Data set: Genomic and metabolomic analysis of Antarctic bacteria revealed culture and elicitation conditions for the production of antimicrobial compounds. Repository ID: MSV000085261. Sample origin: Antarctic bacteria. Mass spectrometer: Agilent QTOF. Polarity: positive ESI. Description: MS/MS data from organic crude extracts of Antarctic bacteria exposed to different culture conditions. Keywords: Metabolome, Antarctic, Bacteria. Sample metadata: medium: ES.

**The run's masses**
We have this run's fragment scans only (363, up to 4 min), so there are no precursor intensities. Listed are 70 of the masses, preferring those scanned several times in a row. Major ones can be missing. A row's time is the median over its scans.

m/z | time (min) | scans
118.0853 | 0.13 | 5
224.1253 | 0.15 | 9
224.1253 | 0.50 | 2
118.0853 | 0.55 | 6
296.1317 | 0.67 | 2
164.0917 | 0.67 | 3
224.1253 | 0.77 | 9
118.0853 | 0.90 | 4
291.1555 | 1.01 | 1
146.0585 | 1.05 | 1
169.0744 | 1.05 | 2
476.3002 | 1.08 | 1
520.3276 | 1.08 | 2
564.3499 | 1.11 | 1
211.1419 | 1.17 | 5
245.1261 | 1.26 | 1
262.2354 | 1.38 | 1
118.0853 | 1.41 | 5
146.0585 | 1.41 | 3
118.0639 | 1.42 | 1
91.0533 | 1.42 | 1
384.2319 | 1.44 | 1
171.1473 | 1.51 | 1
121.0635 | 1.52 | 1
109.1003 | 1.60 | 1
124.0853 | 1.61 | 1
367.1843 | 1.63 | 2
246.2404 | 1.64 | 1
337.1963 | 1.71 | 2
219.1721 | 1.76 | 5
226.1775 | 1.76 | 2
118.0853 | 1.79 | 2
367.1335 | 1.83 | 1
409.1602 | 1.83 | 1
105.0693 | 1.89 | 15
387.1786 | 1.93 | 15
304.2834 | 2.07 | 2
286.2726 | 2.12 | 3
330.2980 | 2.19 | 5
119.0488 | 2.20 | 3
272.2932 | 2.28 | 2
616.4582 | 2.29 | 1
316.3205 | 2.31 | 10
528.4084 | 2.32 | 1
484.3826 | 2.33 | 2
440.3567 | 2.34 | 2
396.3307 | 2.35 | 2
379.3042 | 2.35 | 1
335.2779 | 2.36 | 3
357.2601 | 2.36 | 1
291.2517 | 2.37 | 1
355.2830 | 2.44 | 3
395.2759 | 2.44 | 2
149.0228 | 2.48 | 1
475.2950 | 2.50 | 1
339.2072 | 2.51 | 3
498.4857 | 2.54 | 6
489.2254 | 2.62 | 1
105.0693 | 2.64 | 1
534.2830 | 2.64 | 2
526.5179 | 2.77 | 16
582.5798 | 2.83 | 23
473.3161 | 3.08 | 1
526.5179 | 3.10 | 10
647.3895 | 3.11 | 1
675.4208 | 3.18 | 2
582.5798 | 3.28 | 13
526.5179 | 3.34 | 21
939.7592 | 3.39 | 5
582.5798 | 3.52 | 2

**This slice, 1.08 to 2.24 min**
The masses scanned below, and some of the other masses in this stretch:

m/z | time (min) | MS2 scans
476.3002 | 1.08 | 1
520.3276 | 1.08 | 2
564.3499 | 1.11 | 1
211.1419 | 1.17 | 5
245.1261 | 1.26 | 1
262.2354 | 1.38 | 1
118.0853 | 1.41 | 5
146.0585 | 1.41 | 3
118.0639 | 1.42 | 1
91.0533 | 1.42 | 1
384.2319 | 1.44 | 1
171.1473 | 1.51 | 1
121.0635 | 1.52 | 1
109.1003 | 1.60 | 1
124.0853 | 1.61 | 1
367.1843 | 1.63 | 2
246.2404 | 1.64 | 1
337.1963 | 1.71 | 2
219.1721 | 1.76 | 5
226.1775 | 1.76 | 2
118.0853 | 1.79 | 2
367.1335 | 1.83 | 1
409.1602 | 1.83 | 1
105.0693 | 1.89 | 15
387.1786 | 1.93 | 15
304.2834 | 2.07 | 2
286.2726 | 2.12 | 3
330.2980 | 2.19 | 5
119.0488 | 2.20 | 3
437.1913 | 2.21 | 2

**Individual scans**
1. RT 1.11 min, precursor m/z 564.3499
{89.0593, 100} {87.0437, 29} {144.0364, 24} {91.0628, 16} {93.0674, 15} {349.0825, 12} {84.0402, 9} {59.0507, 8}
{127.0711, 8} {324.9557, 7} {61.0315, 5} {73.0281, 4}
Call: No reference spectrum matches. No confident formula. Fragments with one fitting formula: 89.0593 C4H9O2+, 87.0437 C4H7O2+.

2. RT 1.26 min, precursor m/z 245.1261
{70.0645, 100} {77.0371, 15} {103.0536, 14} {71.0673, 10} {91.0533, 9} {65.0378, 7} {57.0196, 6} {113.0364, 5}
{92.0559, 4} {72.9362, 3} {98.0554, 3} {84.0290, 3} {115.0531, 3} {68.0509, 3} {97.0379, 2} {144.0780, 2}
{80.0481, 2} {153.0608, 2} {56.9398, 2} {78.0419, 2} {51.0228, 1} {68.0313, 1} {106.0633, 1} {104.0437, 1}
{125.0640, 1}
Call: Tentatively cyclo(L-Phe-D-Pro), O=C1NC(Cc2ccccc2)C(=O)N2CCCC12 or a related isomer (C14H16N2O2, [M+H]+).
Annotated peaks:
m/z 65.0378 C5H5+
m/z 70.0645 C4H8N+
m/z 77.0371 C6H5+
m/z 91.0533 C7H7+
m/z 103.0536 C8H7+

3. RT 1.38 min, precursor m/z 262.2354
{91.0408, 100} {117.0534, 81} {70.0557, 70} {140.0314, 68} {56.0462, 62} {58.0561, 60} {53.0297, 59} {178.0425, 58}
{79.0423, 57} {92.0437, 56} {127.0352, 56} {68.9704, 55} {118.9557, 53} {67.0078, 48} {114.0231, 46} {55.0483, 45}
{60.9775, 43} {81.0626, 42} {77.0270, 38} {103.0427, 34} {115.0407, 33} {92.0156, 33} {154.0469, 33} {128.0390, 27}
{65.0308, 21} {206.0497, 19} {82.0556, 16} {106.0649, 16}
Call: Best ion formula, uncertain: C14H32NO3+. This scan alone may not settle the call. Some main peaks are unassigned, so the spectrum may be mixed.

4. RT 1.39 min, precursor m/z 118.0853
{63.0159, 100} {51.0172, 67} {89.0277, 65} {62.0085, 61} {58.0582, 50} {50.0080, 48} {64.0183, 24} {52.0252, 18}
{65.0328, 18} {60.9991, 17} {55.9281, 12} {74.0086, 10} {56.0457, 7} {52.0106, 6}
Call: The ion is C5H12NO2+. Some main peaks are unassigned, so the spectrum may be mixed.

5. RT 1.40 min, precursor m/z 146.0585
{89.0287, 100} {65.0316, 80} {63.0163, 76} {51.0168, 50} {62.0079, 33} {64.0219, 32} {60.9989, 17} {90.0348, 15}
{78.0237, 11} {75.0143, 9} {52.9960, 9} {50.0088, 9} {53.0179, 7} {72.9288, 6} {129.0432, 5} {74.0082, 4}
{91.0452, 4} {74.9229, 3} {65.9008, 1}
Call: The ion is C9H8NO+. This scan alone may not settle the call. Some main peaks are unassigned, so the spectrum may be mixed.

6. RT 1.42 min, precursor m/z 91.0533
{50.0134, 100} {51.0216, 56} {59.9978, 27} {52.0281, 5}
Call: Best ion formula, uncertain: C7H7+. This scan alone may not settle the call.
Annotated peaks:
m/z 51.0216 C4H3+ (loss of C3H4)

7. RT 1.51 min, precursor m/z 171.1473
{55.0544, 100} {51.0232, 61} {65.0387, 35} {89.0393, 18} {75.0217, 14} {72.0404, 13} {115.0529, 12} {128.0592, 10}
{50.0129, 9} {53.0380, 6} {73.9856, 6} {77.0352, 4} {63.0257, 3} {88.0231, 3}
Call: Likely formula C9H18N2O ([M+H]+, ion C9H19N2O+).
Annotated peaks:
m/z 51.0232 C4H3+
m/z 53.0380 C4H5+
m/z 55.0544 C4H7+
m/z 65.0387 C5H5+
m/z 89.0393 C7H5+

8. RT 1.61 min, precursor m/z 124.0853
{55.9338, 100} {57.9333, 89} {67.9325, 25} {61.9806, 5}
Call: Reads as inorganic or metal-containing ion. This scan alone may not settle the call.

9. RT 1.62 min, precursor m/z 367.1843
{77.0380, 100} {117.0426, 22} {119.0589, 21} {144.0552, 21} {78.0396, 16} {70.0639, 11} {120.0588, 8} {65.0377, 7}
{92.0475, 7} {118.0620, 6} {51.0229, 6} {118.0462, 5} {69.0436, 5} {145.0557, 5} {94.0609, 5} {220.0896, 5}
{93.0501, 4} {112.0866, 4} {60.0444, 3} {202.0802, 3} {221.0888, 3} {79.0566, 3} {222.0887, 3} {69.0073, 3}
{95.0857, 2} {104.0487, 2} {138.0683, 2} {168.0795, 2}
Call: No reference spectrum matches. No confident formula. Fragments with one fitting formula: 70.0639 C4H8N+, 69.0436 C3H5N2+, 51.0229 C4H3+.

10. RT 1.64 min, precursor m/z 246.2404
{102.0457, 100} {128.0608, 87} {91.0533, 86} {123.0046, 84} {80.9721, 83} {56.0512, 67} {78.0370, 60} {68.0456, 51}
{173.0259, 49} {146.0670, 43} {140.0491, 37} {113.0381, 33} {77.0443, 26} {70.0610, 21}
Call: The ion is C14H32NO2+. This scan alone may not settle the call. Some main peaks are unassigned, so the spectrum may be mixed.

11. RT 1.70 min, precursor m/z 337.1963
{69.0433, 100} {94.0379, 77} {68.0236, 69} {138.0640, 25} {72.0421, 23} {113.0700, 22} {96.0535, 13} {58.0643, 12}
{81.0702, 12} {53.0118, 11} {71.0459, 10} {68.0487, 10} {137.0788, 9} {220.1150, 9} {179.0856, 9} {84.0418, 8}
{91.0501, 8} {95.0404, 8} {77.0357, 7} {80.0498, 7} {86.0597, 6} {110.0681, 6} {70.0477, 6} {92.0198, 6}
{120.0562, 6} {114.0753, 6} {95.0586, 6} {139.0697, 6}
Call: [M+H]+ of C15H24N6O3, probably C1CN(c2nc(N3CCOCC3)nc(N3CCOCC3)n2)CCO1.
Annotated peaks:
m/z 53.0118 C2HN2+
m/z 58.0643 C3H8N+
m/z 68.0487 C4H6N+
m/z 69.0433 C3H5N2+
m/z 80.0498 C5H6N+
m/z 81.0702 C6H9+
m/z 86.0597 C4H8NO+ (piece *N1CCOCC1)
m/z 91.0501 C2H7N2O2+
m/z 95.0586 C5H7N2+
m/z 113.0700 C5H9N2O+
m/z 120.0562 C6H6N3+
Possible structures for C15H24N6O3 [M+H]+ (probability):
C1CN(c2nc(N3CCOCC3)nc(N3CCOCC3)n2)CCO1, p=72%
not listed, p=28%

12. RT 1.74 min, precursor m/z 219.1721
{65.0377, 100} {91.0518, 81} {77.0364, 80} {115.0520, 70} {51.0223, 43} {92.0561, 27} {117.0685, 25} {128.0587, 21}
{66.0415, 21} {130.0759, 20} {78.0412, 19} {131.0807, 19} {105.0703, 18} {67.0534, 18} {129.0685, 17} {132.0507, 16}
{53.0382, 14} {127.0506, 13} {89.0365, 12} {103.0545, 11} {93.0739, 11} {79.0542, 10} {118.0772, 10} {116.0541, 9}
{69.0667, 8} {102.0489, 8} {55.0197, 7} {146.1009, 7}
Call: The ion is C15H23O+. This scan alone may not settle the call. Some main peaks are unassigned, so the spectrum may be mixed.

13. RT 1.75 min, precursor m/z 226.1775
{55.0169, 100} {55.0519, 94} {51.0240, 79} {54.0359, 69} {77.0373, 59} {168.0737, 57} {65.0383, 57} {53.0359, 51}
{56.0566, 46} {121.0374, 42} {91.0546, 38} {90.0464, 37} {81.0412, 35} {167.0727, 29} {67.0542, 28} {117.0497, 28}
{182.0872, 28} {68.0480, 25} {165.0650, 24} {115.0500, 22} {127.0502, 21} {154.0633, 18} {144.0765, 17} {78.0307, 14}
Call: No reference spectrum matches. No confident formula. Fragments with one fitting formula: 55.0169 C3H3O+.

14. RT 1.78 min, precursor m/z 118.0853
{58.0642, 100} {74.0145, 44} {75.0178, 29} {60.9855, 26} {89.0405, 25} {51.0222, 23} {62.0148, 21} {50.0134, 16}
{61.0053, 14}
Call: Best ion formula, uncertain: C5H12NO2+.

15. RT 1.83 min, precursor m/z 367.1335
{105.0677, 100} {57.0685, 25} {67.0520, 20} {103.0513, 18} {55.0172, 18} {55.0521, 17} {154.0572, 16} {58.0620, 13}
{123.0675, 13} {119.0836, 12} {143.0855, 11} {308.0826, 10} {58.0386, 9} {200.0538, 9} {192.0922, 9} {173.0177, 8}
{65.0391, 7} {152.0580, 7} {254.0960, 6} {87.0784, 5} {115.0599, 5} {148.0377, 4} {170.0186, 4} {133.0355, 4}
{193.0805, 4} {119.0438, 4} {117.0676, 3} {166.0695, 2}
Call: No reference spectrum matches. No confident formula. Fragments with one fitting formula: 143.0855 C11H11+, 65.0391 C5H5+, 57.0685 C4H9+, 55.0172 C3H3O+.

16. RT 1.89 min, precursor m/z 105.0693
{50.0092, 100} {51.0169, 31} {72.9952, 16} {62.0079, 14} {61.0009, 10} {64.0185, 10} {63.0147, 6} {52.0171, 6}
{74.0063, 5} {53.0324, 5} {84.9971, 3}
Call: The ion is C8H9+. Some main peaks are unassigned, so the spectrum may be mixed.

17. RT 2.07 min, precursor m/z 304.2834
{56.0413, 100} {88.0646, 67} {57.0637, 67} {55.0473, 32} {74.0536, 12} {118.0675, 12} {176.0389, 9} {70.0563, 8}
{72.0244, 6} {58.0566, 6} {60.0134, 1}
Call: Best ion formula, uncertain: C17H38NO3+. This ion alone may not settle the call. Some main peaks are unassigned, so the spectrum may be mixed.

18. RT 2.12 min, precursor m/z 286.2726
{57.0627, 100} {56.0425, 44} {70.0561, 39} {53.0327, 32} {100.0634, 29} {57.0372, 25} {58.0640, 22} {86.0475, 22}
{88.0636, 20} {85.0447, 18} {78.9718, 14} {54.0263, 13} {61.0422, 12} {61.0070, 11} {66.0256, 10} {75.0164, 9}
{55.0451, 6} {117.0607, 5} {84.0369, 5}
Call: The ion is C17H36NO2+. This scan alone may not settle the call. Some main peaks are unassigned, so the spectrum may be mixed.

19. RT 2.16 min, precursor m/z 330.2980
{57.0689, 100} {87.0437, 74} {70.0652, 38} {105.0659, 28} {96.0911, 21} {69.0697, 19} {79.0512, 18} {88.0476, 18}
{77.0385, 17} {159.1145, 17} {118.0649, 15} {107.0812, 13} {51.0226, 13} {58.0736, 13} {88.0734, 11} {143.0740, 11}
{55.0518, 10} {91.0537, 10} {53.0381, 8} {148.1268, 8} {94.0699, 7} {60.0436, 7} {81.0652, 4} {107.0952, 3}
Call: Best ion formula, uncertain: C19H40NO3+.
Annotated peaks:
m/z 51.0226 C4H3+
m/z 53.0381 C4H5+
m/z 57.0689 C4H9+
m/z 60.0436 C2H6NO+
m/z 69.0697 C5H9+
m/z 70.0652 C4H8N+
m/z 77.0385 C6H5+
m/z 87.0437 C4H7O2+
m/z 91.0537 C7H7+

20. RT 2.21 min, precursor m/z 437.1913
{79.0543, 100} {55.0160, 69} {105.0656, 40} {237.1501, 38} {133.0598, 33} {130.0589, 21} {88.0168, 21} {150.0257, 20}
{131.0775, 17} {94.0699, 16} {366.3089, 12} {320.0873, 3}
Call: Best ion formula, uncertain: C24H30NaO6+. This scan alone may not settle the call.
Annotated peaks:
m/z 55.0160 CH4NaO+
m/z 79.0543 C6H7+
m/z 237.1501 C14H21O3+
Possible structures for C24H30O6 [M+Na]+ (probability):
Eplerenone, COC(=O)C1CC2=CC(=O)CCC2(C)C23OC2CC2(C)C(CCC24CCC(=O)O4)C13, p=24%
not listed, p=76%

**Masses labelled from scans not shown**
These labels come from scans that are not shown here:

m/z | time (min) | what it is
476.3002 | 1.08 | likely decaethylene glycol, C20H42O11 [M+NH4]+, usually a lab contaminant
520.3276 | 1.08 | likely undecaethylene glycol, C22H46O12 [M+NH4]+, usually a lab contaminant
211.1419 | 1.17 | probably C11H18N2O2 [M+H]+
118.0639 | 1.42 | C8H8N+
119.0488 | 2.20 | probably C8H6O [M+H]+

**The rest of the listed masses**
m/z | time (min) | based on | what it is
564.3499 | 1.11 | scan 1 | unassigned
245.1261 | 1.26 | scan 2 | tentatively cyclo(L-Phe-D-Pro) or an isomer, C14H16N2O2 [M+H]+
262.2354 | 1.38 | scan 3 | tentatively C14H32NO3+ (the spectrum may be mixed)
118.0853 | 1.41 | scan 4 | probably C5H12NO2+ (the spectrum may be mixed)
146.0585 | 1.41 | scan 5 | probably C9H8NO+ (the spectrum may be mixed)
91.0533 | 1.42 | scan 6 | tentatively C7H7+
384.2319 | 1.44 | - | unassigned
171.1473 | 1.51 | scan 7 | probably C9H18N2O [M+H]+
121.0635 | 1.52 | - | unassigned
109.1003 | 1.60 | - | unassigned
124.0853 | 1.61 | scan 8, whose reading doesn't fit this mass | unassigned
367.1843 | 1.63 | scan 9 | unassigned
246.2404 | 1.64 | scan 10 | probably C14H32NO2+ (the spectrum may be mixed)
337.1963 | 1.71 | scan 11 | likely C1CN(c2nc(N3CCOCC3)nc(N3CCOCC3)n2)CCO1, C15H24N6O3 [M+H]+, usually a lab contaminant
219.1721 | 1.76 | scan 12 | probably C15H23O+ (the spectrum may be mixed)
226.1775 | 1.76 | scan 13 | unassigned
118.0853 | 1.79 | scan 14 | tentatively C5H12NO2+
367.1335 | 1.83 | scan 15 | unassigned
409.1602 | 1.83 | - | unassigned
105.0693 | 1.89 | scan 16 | probably C8H9+ (the spectrum may be mixed)
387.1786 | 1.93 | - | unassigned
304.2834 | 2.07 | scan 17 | tentatively C17H38NO3+ (the spectrum may be mixed)
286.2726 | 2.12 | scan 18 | probably C17H36NO2+ (the spectrum may be mixed)
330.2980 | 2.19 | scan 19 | tentatively C19H40NO3+
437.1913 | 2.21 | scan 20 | tentatively C24H30NaO6+